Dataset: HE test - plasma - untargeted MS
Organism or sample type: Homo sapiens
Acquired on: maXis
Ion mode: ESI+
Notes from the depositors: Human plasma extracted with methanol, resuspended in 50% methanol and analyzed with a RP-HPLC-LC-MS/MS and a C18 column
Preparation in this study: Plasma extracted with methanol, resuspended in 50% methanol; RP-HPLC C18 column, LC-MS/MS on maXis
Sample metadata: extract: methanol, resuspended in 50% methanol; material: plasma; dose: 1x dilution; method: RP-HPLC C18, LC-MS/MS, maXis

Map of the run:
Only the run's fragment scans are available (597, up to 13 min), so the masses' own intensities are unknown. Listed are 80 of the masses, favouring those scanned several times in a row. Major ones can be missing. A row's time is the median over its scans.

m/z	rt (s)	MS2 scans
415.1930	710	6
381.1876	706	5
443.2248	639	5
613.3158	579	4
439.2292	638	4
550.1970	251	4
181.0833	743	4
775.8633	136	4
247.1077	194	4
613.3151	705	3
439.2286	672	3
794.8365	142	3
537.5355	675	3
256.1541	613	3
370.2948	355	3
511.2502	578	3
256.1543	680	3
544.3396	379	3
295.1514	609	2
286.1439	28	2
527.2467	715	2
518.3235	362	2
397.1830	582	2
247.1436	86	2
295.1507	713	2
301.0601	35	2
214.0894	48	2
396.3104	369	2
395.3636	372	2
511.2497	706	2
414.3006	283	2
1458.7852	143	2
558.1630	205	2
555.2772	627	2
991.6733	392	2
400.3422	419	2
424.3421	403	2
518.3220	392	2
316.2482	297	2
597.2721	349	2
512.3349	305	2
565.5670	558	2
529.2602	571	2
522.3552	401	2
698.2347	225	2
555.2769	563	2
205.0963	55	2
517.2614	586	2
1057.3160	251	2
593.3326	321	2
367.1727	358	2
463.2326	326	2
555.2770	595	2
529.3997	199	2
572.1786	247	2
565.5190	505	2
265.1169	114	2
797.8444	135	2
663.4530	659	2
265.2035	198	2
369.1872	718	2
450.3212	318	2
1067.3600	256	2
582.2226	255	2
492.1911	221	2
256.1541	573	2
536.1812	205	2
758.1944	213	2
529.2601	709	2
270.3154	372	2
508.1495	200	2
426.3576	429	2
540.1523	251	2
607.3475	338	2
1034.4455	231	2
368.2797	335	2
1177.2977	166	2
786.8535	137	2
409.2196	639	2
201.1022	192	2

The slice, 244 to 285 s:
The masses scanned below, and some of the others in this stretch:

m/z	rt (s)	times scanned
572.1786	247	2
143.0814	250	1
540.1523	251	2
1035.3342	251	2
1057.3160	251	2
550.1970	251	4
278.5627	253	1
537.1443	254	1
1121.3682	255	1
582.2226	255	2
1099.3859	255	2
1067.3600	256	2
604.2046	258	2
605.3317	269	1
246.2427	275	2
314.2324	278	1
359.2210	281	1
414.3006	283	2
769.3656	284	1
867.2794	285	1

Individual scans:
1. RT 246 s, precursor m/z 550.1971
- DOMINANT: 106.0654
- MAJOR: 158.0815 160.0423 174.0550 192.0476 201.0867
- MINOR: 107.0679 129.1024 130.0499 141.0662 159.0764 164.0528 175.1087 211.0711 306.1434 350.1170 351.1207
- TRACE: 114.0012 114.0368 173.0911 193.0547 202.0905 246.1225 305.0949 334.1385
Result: C24H32N5O8S+; most likely C24H31N5O8S as [M+H]+. No structure assigned. (p = 0.83).
Peak formulas, by exact mass:
106.0654 C7H8N+
129.1024 C6H13N2O+
130.0499 C5H8NO3+
141.0662 C6H9N2O2+
158.0815 C7H12NO3+
159.0764 C6H11N2O3+
160.0423 C6H10NO2S+
164.0528 C9H10NS+
174.0550 C10H8NO2+
175.1087 C7H15N2O3+
192.0476 C10H10NOS+
193.0547 C8H9N4S+
201.0867 C8H13N2O4+
211.0711 C9H11N2O4+
305.0949 C15H17N2O3S+
306.1434 C21H22S+•
350.1170 C16H20N3O4S+

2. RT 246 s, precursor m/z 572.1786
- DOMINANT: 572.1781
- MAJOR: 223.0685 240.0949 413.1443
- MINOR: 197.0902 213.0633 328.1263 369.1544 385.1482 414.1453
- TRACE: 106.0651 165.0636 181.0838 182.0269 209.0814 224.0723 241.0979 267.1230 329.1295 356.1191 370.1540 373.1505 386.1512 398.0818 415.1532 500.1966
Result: Elutes with scan 1, and the two masses fit one molecule, C24H31N5O8S, as [M+H]+ there and [M+Na]+ here. So this ion is probably C24H31N5NaO8S+.
Peak formulas, by exact mass:
106.0651 C7H8N+
165.0636 C6H10N2NaO2+
182.0269 C8H8NO2S+
213.0633 C10H10N2NaO2+
223.0685 C8H12N2NaO4+
240.0949 C8H15N3NaO4+
267.1230 C14H19O5+
328.1263 C15H19N3NaO4+
572.1781 precursor

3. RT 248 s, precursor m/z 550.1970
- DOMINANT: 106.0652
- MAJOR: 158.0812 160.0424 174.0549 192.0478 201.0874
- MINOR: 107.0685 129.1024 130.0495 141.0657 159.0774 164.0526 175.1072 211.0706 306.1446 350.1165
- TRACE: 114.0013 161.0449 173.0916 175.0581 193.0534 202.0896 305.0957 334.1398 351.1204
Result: C24H32N5O8S+; most likely C24H31N5O8S as [M+H]+. No structure assigned. (p = 0.84).
Peak formulas, by exact mass:
106.0652 C7H8N+
114.0013 C4H4NOS+
129.1024 C6H13N2O+
130.0495 C5H8NO3+
141.0657 C6H9N2O2+
158.0812 C7H12NO3+
159.0774 C6H11N2O3+
160.0424 C6H10NO2S+
164.0526 C9H10NS+
174.0549 C10H8NO2+
175.1072 C7H15N2O3+
192.0478 C10H10NOS+
201.0874 C8H13N2O4+
211.0706 C9H11N2O4+
306.1446 C15H20N3O4+
350.1165 C16H20N3O4S+

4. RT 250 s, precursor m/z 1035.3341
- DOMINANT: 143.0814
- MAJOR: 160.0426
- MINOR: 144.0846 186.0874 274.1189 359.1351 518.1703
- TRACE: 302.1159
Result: The ion is C46H55N10O14S2+. (p = 0.98).
Peak formulas, by exact mass:
143.0814 C6H11N2O2+
160.0426 C6H10NO2S+
186.0874 C7H12N3O3+

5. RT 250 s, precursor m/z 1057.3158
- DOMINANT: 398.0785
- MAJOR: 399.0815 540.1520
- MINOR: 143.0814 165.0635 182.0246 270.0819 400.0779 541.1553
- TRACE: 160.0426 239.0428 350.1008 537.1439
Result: The ion is C46H54N10NaO14S2+. (p = 0.95). Likely class: Carboxylic acids and derivatives.
Peak formulas, by exact mass:
143.0814 C6H11N2O2+

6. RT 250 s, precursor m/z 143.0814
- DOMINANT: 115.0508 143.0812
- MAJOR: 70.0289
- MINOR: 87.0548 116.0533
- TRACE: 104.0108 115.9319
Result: The ion is C6H11N2O2+. (p = 0.98).
Ranked candidates for C6H10N2O2 [M+H]+:
1-ethylpiperazine-2,3-dione, CCN1CCNC(=O)C1=O (0.22)
none of these (0.78)
Peak formulas, by exact mass:
70.0289 C3H4NO+ (C3H7NO lost)
87.0548 C3H7N2O+ (C3H4O lost)
115.0508 C4H7N2O2+ (C2H4 lost)
143.0812 precursor

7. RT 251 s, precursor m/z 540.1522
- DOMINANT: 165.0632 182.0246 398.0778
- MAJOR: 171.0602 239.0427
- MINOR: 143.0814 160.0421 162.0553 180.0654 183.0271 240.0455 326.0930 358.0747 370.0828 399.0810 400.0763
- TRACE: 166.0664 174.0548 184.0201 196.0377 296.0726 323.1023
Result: Formula C23H27N5O7S, ion [M+Na]+. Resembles piperacillin (c1ccccc1C(NC(=O)N1CCN(CC)C(=O)C1=O)C(=O)NC1C(=O)N2C1SC(C)(C)C2C(=O)O) but not peak for peak; possibly an isomer. Compound class: Organic acids and derivatives > Carboxylic acids and derivatives.
Peak formulas, by exact mass:
143.0814 C6H11N2O2+
165.0632 C6H10N2NaO2+
398.0778 C17H17N3NaO5S+

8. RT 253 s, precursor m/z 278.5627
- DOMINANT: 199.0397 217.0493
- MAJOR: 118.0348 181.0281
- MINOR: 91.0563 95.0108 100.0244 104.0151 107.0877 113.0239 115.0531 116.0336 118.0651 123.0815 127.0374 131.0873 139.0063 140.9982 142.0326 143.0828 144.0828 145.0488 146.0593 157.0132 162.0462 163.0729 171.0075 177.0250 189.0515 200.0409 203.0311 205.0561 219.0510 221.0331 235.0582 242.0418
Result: No annotation.

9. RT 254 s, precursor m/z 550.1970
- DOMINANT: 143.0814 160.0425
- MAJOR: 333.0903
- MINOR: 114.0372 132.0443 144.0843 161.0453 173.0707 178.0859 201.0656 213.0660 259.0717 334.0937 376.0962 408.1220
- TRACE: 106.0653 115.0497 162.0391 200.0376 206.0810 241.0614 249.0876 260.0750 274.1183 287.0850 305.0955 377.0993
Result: [M+H]+ of C24H31N5O8S; a weak lead is CCN1CCN(C(=O)NC(C(=O)NC(C(=O)OC)C2NC(C(=O)O)C(C)(C)S2)c2ccccc2)C(=O)C1=O or something close to it. (p = 0.64). Likely class: Carboxylic acids and derivatives.
Peak formulas, by exact mass:
114.0372 C5H8NS+
115.0497 C4H7N2O2+
132.0443 C8H6NO+
143.0814 C6H11N2O2+
160.0425 C6H10NO2S+
162.0391 C5H8NO5+
173.0707 C10H9N2O+
178.0859 C10H12NO2+
200.0376 C8H10NO3S+
206.0810 C11H12NO3+
249.0876 C12H13N2O4+
259.0717 C13H11N2O4+
333.0903 C16H17N2O4S+
376.0962 C17H18N3O5S+
408.1220 C18H22N3O6S+

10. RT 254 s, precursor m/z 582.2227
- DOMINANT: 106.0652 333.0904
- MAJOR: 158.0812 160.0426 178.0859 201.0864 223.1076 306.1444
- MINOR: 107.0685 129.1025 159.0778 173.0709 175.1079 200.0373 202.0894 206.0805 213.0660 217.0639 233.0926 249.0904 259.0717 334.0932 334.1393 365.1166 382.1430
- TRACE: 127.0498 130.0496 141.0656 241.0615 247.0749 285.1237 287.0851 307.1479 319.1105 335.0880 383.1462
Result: Best ion formula, uncertain: C25H36N5O9S+. (p = 0.69).
Peak formulas, by exact mass:
106.0652 C7H8N+
129.1025 C6H13N2O+
130.0496 C5H8NO3+
141.0656 C6H9N2O2+
158.0812 C7H12NO3+
160.0426 C6H10NO2S+
173.0709 C10H9N2O+
175.1079 C7H15N2O3+
178.0859 C10H12NO2+
200.0373 C8H10NO3S+
201.0864 C8H13N2O4+
206.0805 C11H12NO3+
223.1076 C11H15N2O3+
233.0926 C12H13N2O3+
306.1444 C15H20N3O4+
319.1105 C16H19N2O3S+
333.0904 C16H17N2O4S+
365.1166 C17H21N2O5S+
382.1430 C17H24N3O5S+

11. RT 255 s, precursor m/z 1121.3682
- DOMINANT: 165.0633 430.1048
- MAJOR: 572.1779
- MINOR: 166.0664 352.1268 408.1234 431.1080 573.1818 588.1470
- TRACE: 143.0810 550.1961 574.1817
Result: Comes out with scan 9, and together they fit one molecule, C24H31N5O8S, as [M+H]+ there and [2M+Na]+ here. That would make the ion C48H62N10NaO16S2+.

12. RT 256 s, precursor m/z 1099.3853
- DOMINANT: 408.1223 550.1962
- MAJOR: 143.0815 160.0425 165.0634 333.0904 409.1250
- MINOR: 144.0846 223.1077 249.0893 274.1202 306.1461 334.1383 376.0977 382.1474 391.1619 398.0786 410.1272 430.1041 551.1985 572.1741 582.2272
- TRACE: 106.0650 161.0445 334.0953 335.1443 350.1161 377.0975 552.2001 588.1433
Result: Elutes with scan 9, and the two masses fit one molecule, C24H31N5O8S, as [M+H]+ there and [2M+H]+ here. So this ion is probably C48H63N10O16S2+.
Peak formulas, by exact mass:
106.0650 C7H8N+
143.0815 C6H11N2O2+
160.0425 C6H10NO2S+

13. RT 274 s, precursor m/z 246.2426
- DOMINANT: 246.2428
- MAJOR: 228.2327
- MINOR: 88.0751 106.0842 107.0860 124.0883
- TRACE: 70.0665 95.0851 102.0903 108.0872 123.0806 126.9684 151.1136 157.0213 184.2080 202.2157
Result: The ion is C14H32NO2+. (p = 1.00).
Ranked candidates:
2-[decyl(2-hydroxyethyl)amino]ethanol, CCCCCCCCCCN(CCO)CCO as [M+H]+ (0.10)
Myristic acid, CCCCCCCCCCCCCC(=O)O as [M+NH4]+ (0.06)
none of these (0.84)
Peak formulas, by exact mass:
88.0751 C4H10NO+
95.0851 C7H11+
107.0860 C8H11+
202.2157 C12H28NO+ (C2H4O lost)
228.2327 C14H30NO+ (H2O lost)
246.2428 precursor

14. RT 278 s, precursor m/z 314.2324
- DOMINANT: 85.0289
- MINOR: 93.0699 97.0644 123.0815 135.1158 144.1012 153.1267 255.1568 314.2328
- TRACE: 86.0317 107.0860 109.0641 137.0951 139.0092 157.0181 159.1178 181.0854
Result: Best ion formula, uncertain: C17H32NO4+. The call may need more than this one scan. (p = 0.72).
Peak formulas, by exact mass:
85.0289 C4H5O2+
93.0699 C7H9+
97.0644 C6H9O+
144.1012 C7H14NO2+
153.1267 C10H17O+
314.2328 precursor

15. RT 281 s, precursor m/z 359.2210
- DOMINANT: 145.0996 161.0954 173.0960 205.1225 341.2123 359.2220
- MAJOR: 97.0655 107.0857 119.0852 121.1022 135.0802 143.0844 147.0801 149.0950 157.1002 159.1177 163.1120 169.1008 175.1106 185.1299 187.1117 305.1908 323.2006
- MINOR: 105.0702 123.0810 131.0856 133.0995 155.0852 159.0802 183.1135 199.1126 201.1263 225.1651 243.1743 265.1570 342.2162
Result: C22H31O4+; most likely C22H30O4 as [M+H]+. No structure assigned. (p = 0.97). Likely class: Steroids and steroid derivatives.
Ranked candidates for C22H30O4 [M+H]+:
Canrenoic acid, CC12CCC(=O)C=C1C=CC1C2CCC2(C)C1CCC2(O)CCC(=O)O (0.12)
CC12CCC(=O)CC1=CCC1C2C(O)CC2(C)C1CCC21CCC(=O)O1 (0.07)
CC1C2CCC3=CC(=O)CCC3(C)C23OC3CC1(C)C1(C)CCC(=O)O1 (0.05)
none of these (0.76)
Peak formulas, by exact mass:
97.0655 C6H9O+
105.0702 C8H9+
107.0857 C8H11+
119.0852 C9H11+
121.1022 C9H13+
131.0856 C10H11+
135.0802 C9H11O+
147.0801 C10H11O+
155.0852 C12H11+
157.1002 C12H13+
159.0802 C11H11O+
159.1177 C12H15+
161.0954 C11H13O+
163.1120 C11H15O+
169.1008 C13H13+
173.0960 C12H13O+
187.1117 C13H15O+
199.1126 C14H15O+
205.1225 C13H17O2+
243.1743 C17H23O+
305.1908 C22H25O+ (3 H2O lost)
323.2006 C22H27O2+ (2 H2O lost)
359.2220 precursor

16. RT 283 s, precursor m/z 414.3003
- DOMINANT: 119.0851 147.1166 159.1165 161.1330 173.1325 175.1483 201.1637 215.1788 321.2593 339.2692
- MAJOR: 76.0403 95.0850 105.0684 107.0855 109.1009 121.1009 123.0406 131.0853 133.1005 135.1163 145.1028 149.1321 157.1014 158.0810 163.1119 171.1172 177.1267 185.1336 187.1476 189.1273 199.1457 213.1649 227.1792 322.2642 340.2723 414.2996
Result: The ion is C26H40NO3+. (p = 1.00). Likely class: Steroids and steroid derivatives.
Peak formulas, by exact mass:
95.0850 C7H11+
107.0855 C8H11+
109.1009 C8H13+
119.0851 C9H11+
121.1009 C9H13+
131.0853 C10H11+
133.1005 C10H13+
135.1163 C10H15+
147.1166 C11H15+
149.1321 C11H17+
157.1014 C12H13+
158.0810 C7H12NO3+
159.1165 C12H15+
161.1330 C12H17+
163.1119 C11H15O+
171.1172 C13H15+
173.1325 C13H17+
175.1483 C13H19+
177.1267 C12H17O+
187.1476 C14H19+
189.1273 C13H17O+
201.1637 C15H21+
215.1788 C16H23+
227.1792 C17H23+
339.2692 C24H35O+ (C2H5NO2 lost)
414.2996 precursor

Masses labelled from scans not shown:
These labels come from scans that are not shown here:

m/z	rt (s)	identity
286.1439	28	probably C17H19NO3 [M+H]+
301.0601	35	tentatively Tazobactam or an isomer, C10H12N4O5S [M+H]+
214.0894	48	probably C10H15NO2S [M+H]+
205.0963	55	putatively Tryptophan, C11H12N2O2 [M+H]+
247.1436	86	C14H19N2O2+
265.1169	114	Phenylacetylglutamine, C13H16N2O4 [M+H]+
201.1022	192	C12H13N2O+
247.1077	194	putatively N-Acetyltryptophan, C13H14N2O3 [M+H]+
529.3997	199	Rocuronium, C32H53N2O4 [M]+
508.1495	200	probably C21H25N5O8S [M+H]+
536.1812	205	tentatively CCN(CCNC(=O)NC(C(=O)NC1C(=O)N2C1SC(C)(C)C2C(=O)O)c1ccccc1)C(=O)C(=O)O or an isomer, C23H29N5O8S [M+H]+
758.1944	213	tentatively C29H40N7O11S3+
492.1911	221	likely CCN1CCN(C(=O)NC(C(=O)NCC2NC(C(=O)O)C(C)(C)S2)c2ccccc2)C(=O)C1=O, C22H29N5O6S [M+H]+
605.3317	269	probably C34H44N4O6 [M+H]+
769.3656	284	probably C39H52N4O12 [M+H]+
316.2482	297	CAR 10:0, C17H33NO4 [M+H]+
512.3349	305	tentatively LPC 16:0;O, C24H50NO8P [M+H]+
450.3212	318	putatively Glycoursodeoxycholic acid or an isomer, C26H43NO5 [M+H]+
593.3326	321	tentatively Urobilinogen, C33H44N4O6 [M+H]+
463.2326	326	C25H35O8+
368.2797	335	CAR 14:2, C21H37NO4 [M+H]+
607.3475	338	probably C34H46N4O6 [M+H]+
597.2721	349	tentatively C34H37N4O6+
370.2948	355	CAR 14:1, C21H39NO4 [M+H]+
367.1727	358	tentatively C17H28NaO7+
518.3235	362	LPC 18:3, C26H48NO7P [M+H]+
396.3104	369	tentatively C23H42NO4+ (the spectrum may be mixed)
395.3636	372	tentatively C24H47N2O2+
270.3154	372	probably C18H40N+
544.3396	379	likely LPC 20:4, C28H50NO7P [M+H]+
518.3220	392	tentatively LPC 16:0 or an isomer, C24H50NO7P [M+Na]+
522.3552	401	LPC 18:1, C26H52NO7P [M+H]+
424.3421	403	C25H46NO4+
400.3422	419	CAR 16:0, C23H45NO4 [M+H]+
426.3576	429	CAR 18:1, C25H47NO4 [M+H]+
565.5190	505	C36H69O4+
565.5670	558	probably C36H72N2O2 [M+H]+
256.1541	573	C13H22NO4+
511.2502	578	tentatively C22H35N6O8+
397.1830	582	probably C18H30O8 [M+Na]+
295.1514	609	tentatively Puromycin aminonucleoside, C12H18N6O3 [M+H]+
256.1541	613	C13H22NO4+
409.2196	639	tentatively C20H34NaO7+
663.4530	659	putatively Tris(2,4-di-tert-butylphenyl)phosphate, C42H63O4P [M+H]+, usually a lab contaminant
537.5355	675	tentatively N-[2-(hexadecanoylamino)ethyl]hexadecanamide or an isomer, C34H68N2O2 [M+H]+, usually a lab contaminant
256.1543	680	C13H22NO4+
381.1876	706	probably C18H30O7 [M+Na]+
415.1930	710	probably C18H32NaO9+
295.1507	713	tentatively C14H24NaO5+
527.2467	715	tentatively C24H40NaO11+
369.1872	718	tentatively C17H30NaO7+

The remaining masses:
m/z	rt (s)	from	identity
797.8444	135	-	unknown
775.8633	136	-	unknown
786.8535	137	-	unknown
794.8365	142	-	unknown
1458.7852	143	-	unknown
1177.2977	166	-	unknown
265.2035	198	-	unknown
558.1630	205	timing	probably [M+Na]+ of the molecule that gives 536.1812 (C23H29N5O8S)
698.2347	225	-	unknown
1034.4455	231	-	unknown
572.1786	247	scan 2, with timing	probably [M+Na]+ of the molecule that gives 550.1970 (C24H31N5O8S)
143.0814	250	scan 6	C6H11N2O2+
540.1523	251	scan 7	tentatively piperacillin or an isomer, C23H27N5O7S [M+Na]+
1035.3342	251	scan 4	C46H55N10O14S2+
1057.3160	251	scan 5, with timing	probably [2M+Na]+ of the molecule that gives 540.1523 (tentatively piperacillin or an isomer)
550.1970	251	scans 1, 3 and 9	tentatively CCN1CCN(C(=O)NC(C(=O)NC(C(=O)OC)C2NC(C(=O)O)C(C)(C)S2)c2ccccc2)C(=O)C1=O or an isomer, C24H31N5O8S [M+H]+
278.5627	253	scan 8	unknown
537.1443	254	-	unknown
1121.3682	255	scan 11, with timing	probably [2M+Na]+ of the molecule that gives 550.1970 (C24H31N5O8S)
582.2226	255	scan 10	tentatively C25H36N5O9S+
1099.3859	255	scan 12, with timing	probably [2M+H]+ of the molecule that gives 550.1970 (C24H31N5O8S)
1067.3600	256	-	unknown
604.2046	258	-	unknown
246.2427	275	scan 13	C14H32NO2+
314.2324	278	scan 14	tentatively C17H32NO4+
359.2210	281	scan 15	probably C22H30O4 [M+H]+
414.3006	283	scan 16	C26H40NO3+
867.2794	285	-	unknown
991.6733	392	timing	probably [2M+H]+ of the molecule that gives 518.3220 (tentatively LPC 16:0 or an isomer)
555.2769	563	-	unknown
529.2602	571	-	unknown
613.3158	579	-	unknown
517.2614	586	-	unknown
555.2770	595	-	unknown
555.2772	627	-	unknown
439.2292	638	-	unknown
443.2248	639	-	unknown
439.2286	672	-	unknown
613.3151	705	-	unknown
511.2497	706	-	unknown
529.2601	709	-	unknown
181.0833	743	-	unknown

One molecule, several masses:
- At 205 s, 2 masses probably come from one molecule, tentatively CCN(CCNC(=O)NC(C(=O)NC1C(=O)N2C1SC(C)(C)C2C(=O)O)c1ccccc1)C(=O)C(=O)O or an isomer (C23H29N5O8S): 536.1812 [M+H]+ and 558.1630 [M+Na]+.
- At 251 s, 2 masses probably come from one molecule, tentatively piperacillin or an isomer (C23H27N5O7S): 540.1523 [M+Na]+ and 1057.3160 [2M+Na]+.
- At 251 s, 4 masses probably come from one molecule, tentatively CCN1CCN(C(=O)NC(C(=O)NC(C(=O)OC)C2NC(C(=O)O)C(C)(C)S2)c2ccccc2)C(=O)C1=O or an isomer (C24H31N5O8S): 550.1970 [M+H]+, 572.1786 [M+Na]+, 1099.3859 [2M+H]+ and 1121.3682 [2M+Na]+.
- At 392 s, 2 masses probably come from one molecule, tentatively LPC 16:0 or an isomer (C24H50NO7P): 518.3220 [M+Na]+ and 991.6733 [2M+H]+.